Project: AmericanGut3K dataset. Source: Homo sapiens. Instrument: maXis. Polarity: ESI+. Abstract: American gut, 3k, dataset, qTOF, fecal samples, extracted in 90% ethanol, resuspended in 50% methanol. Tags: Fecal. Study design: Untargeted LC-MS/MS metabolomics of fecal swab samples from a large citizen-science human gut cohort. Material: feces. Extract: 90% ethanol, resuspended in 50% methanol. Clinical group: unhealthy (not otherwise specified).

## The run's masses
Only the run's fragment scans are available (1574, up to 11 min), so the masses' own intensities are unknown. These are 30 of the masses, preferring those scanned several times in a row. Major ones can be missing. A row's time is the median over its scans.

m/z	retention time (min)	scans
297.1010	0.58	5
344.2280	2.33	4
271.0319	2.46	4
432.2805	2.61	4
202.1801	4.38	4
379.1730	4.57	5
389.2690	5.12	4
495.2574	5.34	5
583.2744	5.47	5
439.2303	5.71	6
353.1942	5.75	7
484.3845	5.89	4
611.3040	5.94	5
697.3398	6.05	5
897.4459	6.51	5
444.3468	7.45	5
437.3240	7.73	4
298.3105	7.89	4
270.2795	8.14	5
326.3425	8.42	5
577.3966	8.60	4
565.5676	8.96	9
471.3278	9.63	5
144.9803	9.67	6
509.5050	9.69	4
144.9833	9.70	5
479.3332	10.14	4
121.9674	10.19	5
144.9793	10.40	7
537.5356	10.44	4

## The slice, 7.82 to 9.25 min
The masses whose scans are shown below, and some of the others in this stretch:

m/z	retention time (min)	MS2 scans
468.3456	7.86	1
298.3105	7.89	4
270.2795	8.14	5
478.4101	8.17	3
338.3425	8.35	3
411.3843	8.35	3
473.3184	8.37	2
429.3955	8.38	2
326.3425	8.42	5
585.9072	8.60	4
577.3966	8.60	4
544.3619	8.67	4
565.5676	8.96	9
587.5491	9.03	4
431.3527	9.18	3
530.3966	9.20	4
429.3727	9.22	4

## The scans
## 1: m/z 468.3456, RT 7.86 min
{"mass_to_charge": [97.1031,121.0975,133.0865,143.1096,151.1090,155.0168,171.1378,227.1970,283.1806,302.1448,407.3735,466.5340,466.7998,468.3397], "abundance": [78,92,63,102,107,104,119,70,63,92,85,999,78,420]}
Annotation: Tentative composition C28H47NNaO3+. This ion alone may not settle the call.

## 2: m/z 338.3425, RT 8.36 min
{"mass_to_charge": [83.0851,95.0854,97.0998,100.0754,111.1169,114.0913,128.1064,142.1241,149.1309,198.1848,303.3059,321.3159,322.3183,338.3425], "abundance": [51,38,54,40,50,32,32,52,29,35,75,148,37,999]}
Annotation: Likely formula C22H43NO ([M+H]+, ion C22H44NO+). Likely class: Fatty Acyls.
Annotated peaks:
338.3425: precursor
321.3159: C22H41O+ (NH3 lost)
303.3059: C22H39+ (H2O + NH3 lost)
198.1848: C12H24NO+
128.1064: C7H14NO+
114.0913: C6H12NO+
111.1169: C8H15+
100.0754: C5H10NO+
95.0854: C7H11+
83.0851: C6H11+

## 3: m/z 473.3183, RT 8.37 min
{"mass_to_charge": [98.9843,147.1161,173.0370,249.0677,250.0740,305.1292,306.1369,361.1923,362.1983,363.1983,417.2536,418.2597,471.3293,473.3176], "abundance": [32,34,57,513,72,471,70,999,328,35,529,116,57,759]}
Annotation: Likely formula C29H45O3P ([M+H]+, ion C29H46O3P+). Likely class: Benzene and substituted derivatives.
Annotated peaks:
473.3176: precursor
417.2536: C25H38O3P+ (C4H8 lost)
361.1923: C21H30O3P+
305.1292: C17H22O3P+
249.0677: C13H14O3P+
173.0370: C7H10O3P+
Ranked candidates for C29H45O3P [M+H]+:
CC(C)(C)c1ccc(OP(C)(=O)Oc2ccc(C(C)(C)C)cc2C(C)(C)C)c(C(C)(C)C)c1 25%
bis(2,4-ditert-butylphenyl) methyl phosphite, COP(Oc1ccc(C(C)(C)C)cc1C(C)(C)C)Oc1ccc(C(C)(C)C)cc1C(C)(C)C 14%
Cc1cc(C(C)(C)C)c(OP(O)Oc2ccc(C(C)(C)C)cc2C(C)(C)C)c(C(C)(C)C)c1 11%
something else 50%

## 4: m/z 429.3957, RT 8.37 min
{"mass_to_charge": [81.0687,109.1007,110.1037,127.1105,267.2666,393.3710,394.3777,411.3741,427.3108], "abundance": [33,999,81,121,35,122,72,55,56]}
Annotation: Likely formula C26H52O4 ([M+H]+, ion C26H53O4+). Likely class: Fatty Acyls.
Annotated peaks:
393.3710: C26H49O2+ (2 H2O lost)
109.1007: C8H13+

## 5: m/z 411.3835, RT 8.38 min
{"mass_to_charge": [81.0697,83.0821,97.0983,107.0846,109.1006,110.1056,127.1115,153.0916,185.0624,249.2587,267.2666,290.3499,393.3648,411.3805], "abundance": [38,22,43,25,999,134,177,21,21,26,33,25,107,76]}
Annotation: Comes out with scan 4, and the two masses fit one molecule, C26H52O4, as [M+H]+ there and [M+H-H2O]+ here. That would make the ion C26H51O3+.
Annotated peaks:
411.3805: precursor
127.1115: C8H15O+
109.1006: C8H13+

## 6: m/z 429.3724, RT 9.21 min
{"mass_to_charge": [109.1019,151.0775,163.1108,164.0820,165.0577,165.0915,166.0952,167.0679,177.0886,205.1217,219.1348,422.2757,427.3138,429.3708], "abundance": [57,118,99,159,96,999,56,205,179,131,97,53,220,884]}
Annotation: The ion is C29H49O2+.
Annotated peaks:
429.3708: precursor
205.1217: C13H17O2+
165.0915: C10H13O2+
164.0820: C10H12O2+•
163.1108: C11H15O+
109.1019: C8H13+

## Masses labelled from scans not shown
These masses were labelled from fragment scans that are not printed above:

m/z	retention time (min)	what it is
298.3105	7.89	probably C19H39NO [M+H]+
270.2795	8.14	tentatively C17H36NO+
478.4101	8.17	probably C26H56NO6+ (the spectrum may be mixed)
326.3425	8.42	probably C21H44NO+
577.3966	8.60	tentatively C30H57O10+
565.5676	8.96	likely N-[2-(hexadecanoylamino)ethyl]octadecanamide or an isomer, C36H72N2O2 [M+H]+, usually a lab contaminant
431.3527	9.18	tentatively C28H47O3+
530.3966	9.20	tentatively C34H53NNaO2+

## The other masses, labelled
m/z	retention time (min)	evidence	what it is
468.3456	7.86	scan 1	tentatively C28H47NNaO3+
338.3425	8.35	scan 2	probably C22H43NO [M+H]+
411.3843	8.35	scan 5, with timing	probably [M+H-H2O]+ of the molecule that gives 429.3955 (C26H52O4)
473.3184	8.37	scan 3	probably C29H45O3P [M+H]+
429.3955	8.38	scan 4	probably C26H52O4 [M+H]+
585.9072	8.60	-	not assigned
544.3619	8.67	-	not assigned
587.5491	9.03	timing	probably [M+Na]+ of the molecule that gives 565.5676 (likely N-[2-(hexadecanoylamino)ethyl]octadecanamide or an isomer), usually a lab contaminant
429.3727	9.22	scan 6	C29H49O2+

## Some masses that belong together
- At 8.38 min, 2 masses probably come from one molecule, C26H52O4: 429.3955 [M+H]+ and 411.3843 [M+H-H2O]+.
- At 8.96 min, 2 masses probably come from one molecule, likely N-[2-(hexadecanoylamino)ethyl]octadecanamide or an isomer (C36H72N2O2), usually a lab contaminant: 565.5676 [M+H]+ and 587.5491 [M+Na]+.